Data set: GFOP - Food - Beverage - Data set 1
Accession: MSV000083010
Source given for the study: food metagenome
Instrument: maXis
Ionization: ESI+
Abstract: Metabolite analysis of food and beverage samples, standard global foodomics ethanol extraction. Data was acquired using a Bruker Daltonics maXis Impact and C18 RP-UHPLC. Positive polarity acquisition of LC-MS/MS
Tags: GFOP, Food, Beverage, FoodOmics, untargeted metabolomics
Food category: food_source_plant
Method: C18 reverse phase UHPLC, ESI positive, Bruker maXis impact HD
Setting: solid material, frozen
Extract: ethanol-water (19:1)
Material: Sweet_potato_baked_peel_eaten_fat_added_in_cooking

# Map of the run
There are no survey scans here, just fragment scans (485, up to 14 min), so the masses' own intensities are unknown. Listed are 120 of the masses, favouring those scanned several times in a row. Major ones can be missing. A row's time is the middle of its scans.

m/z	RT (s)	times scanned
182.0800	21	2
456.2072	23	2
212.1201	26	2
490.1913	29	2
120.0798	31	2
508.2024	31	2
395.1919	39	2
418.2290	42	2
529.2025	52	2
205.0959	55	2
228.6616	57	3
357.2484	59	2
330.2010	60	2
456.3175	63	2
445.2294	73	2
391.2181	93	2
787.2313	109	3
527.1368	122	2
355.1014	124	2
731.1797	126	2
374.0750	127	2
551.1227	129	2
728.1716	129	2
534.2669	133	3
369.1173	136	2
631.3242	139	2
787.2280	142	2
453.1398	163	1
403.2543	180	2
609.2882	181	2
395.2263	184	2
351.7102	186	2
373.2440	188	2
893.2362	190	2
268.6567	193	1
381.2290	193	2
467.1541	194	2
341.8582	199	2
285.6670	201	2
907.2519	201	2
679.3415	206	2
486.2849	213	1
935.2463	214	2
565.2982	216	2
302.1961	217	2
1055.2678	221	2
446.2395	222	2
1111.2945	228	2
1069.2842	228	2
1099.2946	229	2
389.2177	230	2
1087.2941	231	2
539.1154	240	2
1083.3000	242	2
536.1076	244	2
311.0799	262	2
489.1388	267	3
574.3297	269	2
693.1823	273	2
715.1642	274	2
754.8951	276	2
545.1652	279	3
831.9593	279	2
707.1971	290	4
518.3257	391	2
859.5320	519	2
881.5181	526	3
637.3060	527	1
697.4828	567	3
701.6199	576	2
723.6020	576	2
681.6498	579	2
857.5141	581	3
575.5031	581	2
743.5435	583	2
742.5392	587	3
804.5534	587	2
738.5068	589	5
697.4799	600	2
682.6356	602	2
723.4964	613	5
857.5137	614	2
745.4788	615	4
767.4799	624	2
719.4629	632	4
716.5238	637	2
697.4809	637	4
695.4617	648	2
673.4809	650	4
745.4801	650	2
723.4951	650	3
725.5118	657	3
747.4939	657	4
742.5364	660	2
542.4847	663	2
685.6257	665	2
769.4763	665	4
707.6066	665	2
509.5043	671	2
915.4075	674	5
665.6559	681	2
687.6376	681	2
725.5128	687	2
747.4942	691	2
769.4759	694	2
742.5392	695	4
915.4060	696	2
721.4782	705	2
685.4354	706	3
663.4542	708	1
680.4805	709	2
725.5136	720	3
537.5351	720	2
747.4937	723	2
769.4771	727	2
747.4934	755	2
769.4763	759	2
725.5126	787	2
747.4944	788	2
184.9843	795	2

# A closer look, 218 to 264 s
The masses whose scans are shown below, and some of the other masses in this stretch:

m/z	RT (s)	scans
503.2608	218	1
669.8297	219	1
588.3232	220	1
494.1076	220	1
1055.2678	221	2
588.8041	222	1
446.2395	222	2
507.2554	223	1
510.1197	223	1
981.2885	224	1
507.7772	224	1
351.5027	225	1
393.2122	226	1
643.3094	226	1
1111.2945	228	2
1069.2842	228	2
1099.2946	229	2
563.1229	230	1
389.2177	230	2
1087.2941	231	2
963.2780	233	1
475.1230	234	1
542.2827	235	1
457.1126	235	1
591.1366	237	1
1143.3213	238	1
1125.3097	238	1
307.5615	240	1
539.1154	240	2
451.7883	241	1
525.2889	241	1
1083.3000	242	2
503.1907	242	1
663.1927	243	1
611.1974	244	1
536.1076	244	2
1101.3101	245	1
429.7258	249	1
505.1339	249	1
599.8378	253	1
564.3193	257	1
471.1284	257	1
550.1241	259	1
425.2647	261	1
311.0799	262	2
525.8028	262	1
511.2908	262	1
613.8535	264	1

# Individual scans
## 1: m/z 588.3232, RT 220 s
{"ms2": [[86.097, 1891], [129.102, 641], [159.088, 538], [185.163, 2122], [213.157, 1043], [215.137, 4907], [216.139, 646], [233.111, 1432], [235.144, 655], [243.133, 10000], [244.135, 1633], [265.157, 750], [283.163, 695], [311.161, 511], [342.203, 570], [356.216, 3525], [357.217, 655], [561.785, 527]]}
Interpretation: [M+H]+ of C26H45N5O10; a weak lead is CCC(C)C(NC(=O)C(N)CCC(=O)O)C(=O)NC(CC(C)C)C(=O)NC(CC(=O)O)C(=O)NC(C(=O)O)C(C)C or something close to it.
Assigned peaks:
356.216 = C17H30N3O5+
342.203 = C16H28N3O5+
311.161 = C20H23O3+
283.163 = C14H23N2O4+
265.157 = C19H21O+
243.133 = C11H19N2O4+
235.144 = C13H19N2O2+
233.111 = C9H17N2O5+
215.137 = C10H19N2O3+
213.157 = C11H21N2O2+
185.163 = C10H21N2O+
129.102 = C6H13N2O+
86.097 = C5H12N+

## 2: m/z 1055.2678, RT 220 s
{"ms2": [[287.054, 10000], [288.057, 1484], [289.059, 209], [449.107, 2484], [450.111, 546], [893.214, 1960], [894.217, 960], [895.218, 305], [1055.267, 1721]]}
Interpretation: Ion formula probably C49H51O26+.
Assigned peaks:
1055.267 = C49H51O26+ precursor
287.054 = C15H11O6+

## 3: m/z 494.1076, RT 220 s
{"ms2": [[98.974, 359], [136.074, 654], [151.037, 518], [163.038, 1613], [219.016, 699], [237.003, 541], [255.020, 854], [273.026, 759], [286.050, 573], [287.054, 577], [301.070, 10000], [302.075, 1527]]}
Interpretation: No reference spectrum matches. Formula candidates: C25H20NO10+ 0.23; C22H24NO10S+ 0.09.

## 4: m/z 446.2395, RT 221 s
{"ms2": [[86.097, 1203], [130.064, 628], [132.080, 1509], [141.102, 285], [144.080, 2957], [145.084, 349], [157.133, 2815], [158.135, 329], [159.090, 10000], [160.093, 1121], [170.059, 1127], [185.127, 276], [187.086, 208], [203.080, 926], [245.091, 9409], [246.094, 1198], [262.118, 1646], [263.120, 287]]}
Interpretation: Ion C22H32N5O5+, likely [M+H]+ of C22H31N5O5; structure open. Class: Polypeptides.
Possible structures for C22H31N5O5 [M+H]+ (probability):
CC(C)CC(NC(=O)C(C)N)C(=O)NC(Cc1c[nH]c2ccccc12)C(=O)NCC(=O)O (in silico): 7%
CCC(C)C(NC(=O)C(C)N)C(=O)NC(Cc1c[nH]c2ccccc12)C(=O)NCC(=O)O (in silico): 3%
not listed: 90%
Assigned peaks:
262.118 = C13H16N3O3+
245.091 = C13H13N2O3+
203.080 = C11H11N2O2+
170.059 = C11H8NO+
159.090 = C10H11N2+
157.133 = C8H17N2O+
144.080 = C10H10N+
132.080 = C9H10N+
130.064 = C9H8N+
86.097 = C5H12N+

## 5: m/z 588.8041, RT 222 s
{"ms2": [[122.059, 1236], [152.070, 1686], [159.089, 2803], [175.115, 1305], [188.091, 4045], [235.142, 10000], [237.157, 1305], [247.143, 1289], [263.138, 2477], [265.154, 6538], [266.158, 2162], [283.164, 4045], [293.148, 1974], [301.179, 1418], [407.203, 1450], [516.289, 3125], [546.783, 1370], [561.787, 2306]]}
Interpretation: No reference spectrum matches. No confident formula. Precursor loses HCN to 561.787.

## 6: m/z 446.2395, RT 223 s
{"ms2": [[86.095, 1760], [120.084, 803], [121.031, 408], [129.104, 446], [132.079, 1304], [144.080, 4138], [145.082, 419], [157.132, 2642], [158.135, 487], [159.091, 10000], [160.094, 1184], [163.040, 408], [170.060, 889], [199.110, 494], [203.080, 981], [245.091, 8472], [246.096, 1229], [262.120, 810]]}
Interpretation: Ion C22H32N5O5+, likely [M+H]+ of C22H31N5O5; structure open. Class: Polypeptides.
Possible structures for C22H31N5O5 [M+H]+ (probability):
CC(C)CC(NC(=O)C(C)N)C(=O)NC(Cc1c[nH]c2ccccc12)C(=O)NCC(=O)O (in silico): 7%
CCC(C)C(NC(=O)C(C)N)C(=O)NC(Cc1c[nH]c2ccccc12)C(=O)NCC(=O)O (in silico): 3%
not listed: 90%
Assigned peaks:
245.091 = C13H13N2O3+
203.080 = C11H11N2O2+
199.110 = C14H15O+
170.060 = C11H8NO+
159.091 = C10H11N2+
157.132 = C8H17N2O+
144.080 = C10H10N+
132.079 = C9H10N+
86.095 = C5H12N+

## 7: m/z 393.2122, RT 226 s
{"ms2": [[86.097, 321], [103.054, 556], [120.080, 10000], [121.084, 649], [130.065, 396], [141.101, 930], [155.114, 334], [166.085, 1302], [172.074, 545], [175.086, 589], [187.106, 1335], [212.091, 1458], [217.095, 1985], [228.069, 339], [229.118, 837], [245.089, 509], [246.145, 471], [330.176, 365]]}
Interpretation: Ion C19H29N4O5+, likely [M+H]+ of C19H28N4O5; structure open. Class: Polypeptides.
Possible structures for C19H28N4O5 [M+H]+ (probability):
Phe-Asn-Ile, CCC(C)C(NC(=O)C(CC(N)=O)NC(=O)C(N)Cc1ccccc1)C(=O)O: 12%
Phe-Asn-Leu, CC(C)CC(NC(=O)C(CC(N)=O)NC(=O)C(N)Cc1ccccc1)C(=O)O: 4%
not listed: 84%
Assigned peaks:
245.089 = C13H13N2O3+
229.118 = C10H17N2O4+
217.095 = C12H13N2O2+
212.091 = C10H14NO4+
187.106 = C8H15N2O3+
175.086 = C10H11N2O+
172.074 = C11H10NO+
166.085 = C9H12NO2+
141.101 = C7H13N2O+
120.080 = C8H10N+
103.054 = C8H7+

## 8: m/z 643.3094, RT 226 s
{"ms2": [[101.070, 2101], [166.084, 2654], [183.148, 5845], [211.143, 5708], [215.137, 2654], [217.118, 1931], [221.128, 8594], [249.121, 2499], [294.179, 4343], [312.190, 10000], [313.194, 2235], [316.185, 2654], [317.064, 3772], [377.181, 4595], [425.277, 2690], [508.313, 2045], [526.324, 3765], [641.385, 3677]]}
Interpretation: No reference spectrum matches. No confident formula. By mass alone: 101.070 C4H9N2O+.

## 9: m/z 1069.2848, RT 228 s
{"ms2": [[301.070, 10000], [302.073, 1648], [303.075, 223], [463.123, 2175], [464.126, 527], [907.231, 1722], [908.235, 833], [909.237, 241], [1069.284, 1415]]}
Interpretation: Level 3: related to the [M]+ ion of a known compound, COc1cc(-c2[o+]c3cccc(OC4OC(CO)C(O)C(O)C4O)c3cc2OC2OC(COC3OC(C)C(OC(=O)C=Cc4ccc(O)cc4)C(O)C3O)C(O)C(O)C2O)cc(O)c1O, with +C7H4O4 (+152.0110 Da). 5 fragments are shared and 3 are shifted. That gives C50H53O26+.
Assigned peaks:
1069.284 = C50H53O26+ precursor
301.070 = C16H13O6+

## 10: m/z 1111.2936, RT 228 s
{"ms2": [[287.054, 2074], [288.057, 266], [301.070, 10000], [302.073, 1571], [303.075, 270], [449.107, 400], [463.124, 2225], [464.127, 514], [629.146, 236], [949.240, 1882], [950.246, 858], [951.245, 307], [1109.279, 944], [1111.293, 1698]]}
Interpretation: Ion C52H55O27+, likely [M]+ of C52H55O27; structure open. Class: Flavonoids.
Possible structures for C52H55O27 [M]+ (probability):
YGM 4B, COc1cc(-c2[o+]c3cc(O)cc(OC4OC(CO)C(O)C(O)C4O)c3cc2OC2OC(COC(=O)C=Cc3ccc(O)c(O)c3)C(O)C(O)C2OC2OC(COC(=O)C=Cc3ccc(O)c(O)c3)C(O)C(O)C2O)ccc1O: 21%
COc1cc(C=CC(=O)OCC2OC(OC3C(Oc4cc5c(OC6OC(CO)C(O)C(O)C6O)cc(O)cc5[o+]c4-c4ccc(O)c(OC)c4)OC(OC(=O)C=Cc4ccc(O)c(O)c4)C(O)C3O)C(O)C(O)C2O)ccc1O: 4%
not listed: 75%
Assigned peaks:
1111.293 = C52H55O27+ precursor
301.070 = C16H13O6+
287.054 = C15H11O6+

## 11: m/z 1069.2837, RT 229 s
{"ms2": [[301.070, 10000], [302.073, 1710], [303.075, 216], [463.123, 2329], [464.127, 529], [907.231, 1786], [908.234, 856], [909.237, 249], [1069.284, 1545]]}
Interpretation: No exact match. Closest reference: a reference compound, COc1cc(-c2[o+]c3cccc(OC4OC(CO)C(O)C(O)C4O)c3cc2OC2OC(COC3OC(C)C(OC(=O)C=Cc4ccc(O)cc4)C(O)C3O)C(O)C(O)C2O)cc(O)c1O ([M]+ 917.2710), shifted by +152.0110 (+C7H4O4). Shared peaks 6, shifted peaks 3. That gives C50H53O26+.
Assigned peaks:
1069.284 = C50H53O26+ precursor
301.070 = C16H13O6+

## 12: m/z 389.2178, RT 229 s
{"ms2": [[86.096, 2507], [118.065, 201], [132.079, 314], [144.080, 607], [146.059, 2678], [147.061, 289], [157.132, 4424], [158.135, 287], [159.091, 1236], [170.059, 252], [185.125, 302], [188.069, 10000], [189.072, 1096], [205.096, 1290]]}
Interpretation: [M+H]+ of C20H28N4O4; a weak lead is CC(C)CC(NC(=O)C(C)N)C(=O)NC(Cc1c[nH]c2ccccc12)C(=O)O or something close to it. Class: Polypeptides.
Possible structures for C20H28N4O4 [M+H]+ (probability):
CC(C)CC(NC(=O)C(C)N)C(=O)NC(Cc1c[nH]c2ccccc12)C(=O)O: 31%
CCC(C)C(NC(=O)C(C)N)C(=O)NC(Cc1c[nH]c2ccccc12)C(=O)O: 4%
not listed: 65%
Assigned peaks:
205.096 = C11H13N2O2+
188.069 = C11H10NO2+
159.091 = C10H11N2+
157.132 = C8H17N2O+
146.059 = C9H8NO+
144.080 = C10H10N+
86.096 = C5H12N+

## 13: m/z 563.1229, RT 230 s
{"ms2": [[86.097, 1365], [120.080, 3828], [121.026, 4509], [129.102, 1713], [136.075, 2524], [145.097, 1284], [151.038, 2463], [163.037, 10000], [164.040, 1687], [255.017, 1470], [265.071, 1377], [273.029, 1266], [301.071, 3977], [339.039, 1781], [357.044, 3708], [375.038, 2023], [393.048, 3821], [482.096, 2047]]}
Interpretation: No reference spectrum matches. No confident formula. By mass alone: 120.080 C8H10N+, 86.097 C5H12N+. Commonly read as 120.080 (phenylalanine immonium), though other structures fit.

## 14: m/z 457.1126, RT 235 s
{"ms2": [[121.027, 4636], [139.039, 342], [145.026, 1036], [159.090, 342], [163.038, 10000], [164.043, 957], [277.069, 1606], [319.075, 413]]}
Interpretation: The ion is C23H21O10+.
Assigned peaks:
277.069 = C14H13O6+
163.038 = C9H7O3+
145.026 = C9H5O2+
121.027 = C7H5O2+

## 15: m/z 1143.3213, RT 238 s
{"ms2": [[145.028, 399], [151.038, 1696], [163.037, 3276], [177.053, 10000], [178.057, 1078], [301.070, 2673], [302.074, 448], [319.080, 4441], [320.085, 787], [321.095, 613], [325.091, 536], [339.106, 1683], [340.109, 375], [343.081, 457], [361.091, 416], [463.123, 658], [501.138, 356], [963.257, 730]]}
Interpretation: Ion formula probably C53H59O28+. This ion alone may not settle the call.
Assigned peaks:
361.091 = C18H17O8+
343.081 = C18H15O7+
339.106 = C16H19O8+
325.091 = C15H17O8+
321.095 = C16H17O7+
319.080 = C16H15O7+
301.070 = C16H13O6+
177.053 = C10H9O3+
163.037 = C9H7O3+
151.038 = C8H7O3+

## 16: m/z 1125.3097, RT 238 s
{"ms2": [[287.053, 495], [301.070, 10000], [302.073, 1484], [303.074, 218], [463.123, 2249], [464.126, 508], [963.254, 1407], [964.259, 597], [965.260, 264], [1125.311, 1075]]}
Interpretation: [M]+ of C53H57O27; a weak lead is COc1cc(C=CC(=O)OC2C(OC3C(Oc4cc5c(OC6OC(CO)C(O)C(O)C6O)cc(O)cc5[o+]c4-c4ccc(O)c(O)c4)OC(COC(=O)C=Cc4ccc(O)cc4)C(O)C3O)OC(CO)C(O)C2O)cc(OC)c1O or something close to it. Class: Flavonoids.
Assigned peaks:
1125.311 = C53H57O27+ precursor
301.070 = C16H13O6+
287.053 = C15H11O6+

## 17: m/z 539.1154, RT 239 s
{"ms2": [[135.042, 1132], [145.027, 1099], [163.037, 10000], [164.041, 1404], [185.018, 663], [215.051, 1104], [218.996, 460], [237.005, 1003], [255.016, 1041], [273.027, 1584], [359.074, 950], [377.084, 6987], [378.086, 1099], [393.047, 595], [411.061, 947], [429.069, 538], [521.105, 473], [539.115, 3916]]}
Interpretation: Isochlorogenic acid A, O=C(C=Cc1ccc(O)c(O)c1)OC1CC(O)(C(=O)O)CC(OC(=O)C=Cc2ccc(O)c(O)c2)C1O or a close isomer (C25H24O12, [M+Na]+).
Possible structures for C25H24O12 [M+Na]+ (probability):
Isochlorogenic acid A, O=C(C=Cc1ccc(O)c(O)c1)OC1CC(O)(C(=O)O)CC(OC(=O)C=Cc2ccc(O)c(O)c2)C1O: 22%
O=C(C=Cc1ccc(O)c(O)c1)OC1CC(OC(=O)C=Cc2ccc(O)c(O)c2)C(O)C(O)(C(=O)O)C1: 12%
1,4-Dicaffeoylquinic acid, O=C(C=Cc1ccc(O)c(O)c1)OC1C(O)CC(OC(=O)C=Cc2ccc(O)c(O)c2)(C(=O)O)CC1O: 9%
O=C(C=Cc1ccc(O)c(O)c1)OC1CCC(OC(=O)C=Cc2ccc(O)c(O)c2)(C(=O)O)C(O)C1O: 6%
O=C(C=Cc1ccc(O)c(O)c1)OC1CC(O)(C(=O)O)CC(O)C1OC(=O)C=Cc1cccc(O)c1O: 5%
not listed: 46%
Assigned peaks:
539.115 = C25H24NaO12+ precursor
521.105 = C25H22NaO11+
215.051 = C7H12NaO6+
163.037 = C9H7O3+
145.027 = C9H5O2+
135.042 = C8H7O2+

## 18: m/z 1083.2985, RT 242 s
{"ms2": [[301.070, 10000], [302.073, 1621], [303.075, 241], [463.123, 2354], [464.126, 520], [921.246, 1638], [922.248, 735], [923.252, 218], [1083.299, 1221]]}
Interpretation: Ion formula probably C51H55O26+.
Assigned peaks:
1083.299 = C51H55O26+ precursor
301.070 = C16H13O6+

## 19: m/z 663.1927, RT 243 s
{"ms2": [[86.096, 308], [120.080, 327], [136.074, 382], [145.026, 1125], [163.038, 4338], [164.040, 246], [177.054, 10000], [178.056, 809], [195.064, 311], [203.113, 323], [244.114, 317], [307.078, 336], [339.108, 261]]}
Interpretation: The ion is C31H35O16+.
Assigned peaks:
177.054 = C10H9O3+
163.038 = C9H7O3+

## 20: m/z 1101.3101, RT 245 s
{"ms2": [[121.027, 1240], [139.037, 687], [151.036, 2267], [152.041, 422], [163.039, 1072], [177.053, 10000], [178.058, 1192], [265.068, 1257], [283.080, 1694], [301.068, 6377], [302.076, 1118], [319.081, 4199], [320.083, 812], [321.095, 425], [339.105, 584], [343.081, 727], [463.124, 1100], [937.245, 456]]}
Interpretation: Ion formula probably C51H57O27+.
Assigned peaks:
343.081 = C18H15O7+
339.105 = C16H19O8+
321.095 = C16H17O7+
319.081 = C16H15O7+
301.068 = C16H13O6+
283.080 = C13H15O7+
265.068 = C13H13O6+
177.053 = C10H9O3+
163.039 = C9H7O3+
139.037 = C7H7O3+
121.027 = C7H5O2+

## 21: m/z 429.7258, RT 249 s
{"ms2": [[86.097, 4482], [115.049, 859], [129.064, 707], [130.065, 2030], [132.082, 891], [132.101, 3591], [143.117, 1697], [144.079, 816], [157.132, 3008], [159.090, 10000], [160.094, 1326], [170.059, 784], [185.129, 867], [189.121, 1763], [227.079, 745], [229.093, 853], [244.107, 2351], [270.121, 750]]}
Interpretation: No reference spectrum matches. No confident formula. By mass alone: 130.065 C9H8N+, 86.097 C5H12N+. Commonly read as 130.065 (indole methylene), 86.097 (leucine or isoleucine immonium), though other structures fit.

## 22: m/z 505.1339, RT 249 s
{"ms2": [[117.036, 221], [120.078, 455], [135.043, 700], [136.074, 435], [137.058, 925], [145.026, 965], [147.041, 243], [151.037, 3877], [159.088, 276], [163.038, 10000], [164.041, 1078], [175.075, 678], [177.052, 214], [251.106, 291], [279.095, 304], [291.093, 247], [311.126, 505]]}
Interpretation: Ion C24H25O12+, likely [M+H]+ of C24H24O12; structure open.
Possible structures for C24H24O12 [M+H]+ (probability):
COc1cc(C(=O)OC2C(O)CC(O)(C(=O)O)CC2OC(=O)C=Cc2ccc(O)c(O)c2)ccc1O (in silico): 13%
O=C(C=Cc1ccc(O)c(O)c1)OC1OC(CO)C(OC(=O)C=Cc2ccc(O)c(O)c2)C(O)C1O: 5%
not listed: 82%
Assigned peaks:
311.126 = C19H19O4+
175.075 = C11H11O2+
163.038 = C9H7O3+
151.037 = C8H7O3+
145.026 = C9H5O2+
137.058 = C8H9O2+
135.043 = C8H7O2+

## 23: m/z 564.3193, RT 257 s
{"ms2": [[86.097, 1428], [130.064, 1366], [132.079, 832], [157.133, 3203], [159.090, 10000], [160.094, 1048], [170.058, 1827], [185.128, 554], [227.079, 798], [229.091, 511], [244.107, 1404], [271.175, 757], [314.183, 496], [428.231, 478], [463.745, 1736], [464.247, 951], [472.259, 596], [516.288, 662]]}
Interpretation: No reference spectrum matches. No confident formula. By mass alone: 130.064 C9H8N+, 86.097 C5H12N+.

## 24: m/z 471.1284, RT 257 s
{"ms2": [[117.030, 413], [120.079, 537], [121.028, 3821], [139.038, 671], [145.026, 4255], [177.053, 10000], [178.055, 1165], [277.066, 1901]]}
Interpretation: Ion formula probably C24H23O10+.
Assigned peaks:
277.066 = C14H13O6+
177.053 = C10H9O3+
145.026 = C9H5O2+
139.038 = C7H7O3+
121.028 = C7H5O2+

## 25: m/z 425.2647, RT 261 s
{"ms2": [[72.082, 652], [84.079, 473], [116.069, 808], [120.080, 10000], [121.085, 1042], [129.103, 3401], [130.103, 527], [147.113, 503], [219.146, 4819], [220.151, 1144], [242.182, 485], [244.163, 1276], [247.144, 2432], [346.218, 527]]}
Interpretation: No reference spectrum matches. Formula candidates: C22H37N2O6+ 0.34. By mass alone: 129.103 C6H13N2O+, 120.080 C8H10N+, 116.069 C5H10NO2+, 72.082 C4H10N+. Commonly read as 120.080 (phenylalanine immonium), though other structures fit.

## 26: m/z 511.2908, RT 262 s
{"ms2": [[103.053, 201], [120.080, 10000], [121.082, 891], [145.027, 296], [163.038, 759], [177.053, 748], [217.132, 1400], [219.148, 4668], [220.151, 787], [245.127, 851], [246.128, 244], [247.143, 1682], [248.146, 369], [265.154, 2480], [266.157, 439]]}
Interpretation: The ion is C28H39N4O5+. Class: Polypeptides.
Assigned peaks:
265.154 = C14H21N2O3+
247.143 = C14H19N2O2+
245.127 = C14H17N2O2+
219.148 = C13H19N2O+
217.132 = C13H17N2O+
177.053 = C10H9O3+
163.038 = C9H7O3+
120.080 = C8H10N+

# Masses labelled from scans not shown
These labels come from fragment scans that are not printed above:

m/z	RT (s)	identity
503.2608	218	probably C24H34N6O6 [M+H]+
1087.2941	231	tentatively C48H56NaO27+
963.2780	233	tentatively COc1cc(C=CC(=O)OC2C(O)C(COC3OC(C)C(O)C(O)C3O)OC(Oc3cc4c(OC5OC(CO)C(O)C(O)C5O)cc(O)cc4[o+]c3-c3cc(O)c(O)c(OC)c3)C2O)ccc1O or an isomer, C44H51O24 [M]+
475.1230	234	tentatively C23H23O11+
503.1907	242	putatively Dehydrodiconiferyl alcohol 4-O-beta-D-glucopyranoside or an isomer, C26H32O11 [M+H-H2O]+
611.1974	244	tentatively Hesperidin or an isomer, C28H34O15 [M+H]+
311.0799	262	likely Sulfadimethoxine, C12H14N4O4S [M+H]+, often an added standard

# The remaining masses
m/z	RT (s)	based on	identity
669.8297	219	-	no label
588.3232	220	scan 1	tentatively CCC(C)C(NC(=O)C(N)CCC(=O)O)C(=O)NC(CC(C)C)C(=O)NC(CC(=O)O)C(=O)NC(C(=O)O)C(C)C or an isomer, C26H45N5O10 [M+H]+
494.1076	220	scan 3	no label
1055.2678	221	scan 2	tentatively C49H51O26+
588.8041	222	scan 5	no label
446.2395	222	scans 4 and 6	probably C22H31N5O5 [M+H]+
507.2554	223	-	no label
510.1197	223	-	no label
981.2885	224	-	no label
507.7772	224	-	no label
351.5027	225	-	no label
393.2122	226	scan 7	probably C19H28N4O5 [M+H]+
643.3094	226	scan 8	no label
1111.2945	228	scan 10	probably C52H55O27 [M]+
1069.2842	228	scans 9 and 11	C50H53O26+
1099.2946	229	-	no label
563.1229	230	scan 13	no label
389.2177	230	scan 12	tentatively CC(C)CC(NC(=O)C(C)N)C(=O)NC(Cc1c[nH]c2ccccc12)C(=O)O or an isomer, C20H28N4O4 [M+H]+
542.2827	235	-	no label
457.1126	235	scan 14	C23H21O10+
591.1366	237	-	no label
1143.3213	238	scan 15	tentatively C53H59O28+
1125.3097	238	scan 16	tentatively COc1cc(C=CC(=O)OC2C(OC3C(Oc4cc5c(OC6OC(CO)C(O)C(O)C6O)cc(O)cc5[o+]c4-c4ccc(O)c(O)c4)OC(COC(=O)C=Cc4ccc(O)cc4)C(O)C3O)OC(CO)C(O)C2O)cc(OC)c1O or an isomer, C53H57O27 [M]+
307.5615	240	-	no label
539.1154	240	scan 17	Isochlorogenic acid A or an isomer, C25H24O12 [M+Na]+
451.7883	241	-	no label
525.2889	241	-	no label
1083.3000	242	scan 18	tentatively C51H55O26+
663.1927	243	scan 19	C31H35O16+
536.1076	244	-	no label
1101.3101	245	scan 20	tentatively C51H57O27+
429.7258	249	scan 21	no label
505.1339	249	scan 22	probably C24H24O12 [M+H]+
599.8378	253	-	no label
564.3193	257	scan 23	no label
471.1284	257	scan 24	tentatively C24H23O10+
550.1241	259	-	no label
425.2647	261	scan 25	no label
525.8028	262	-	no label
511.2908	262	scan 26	C28H39N4O5+
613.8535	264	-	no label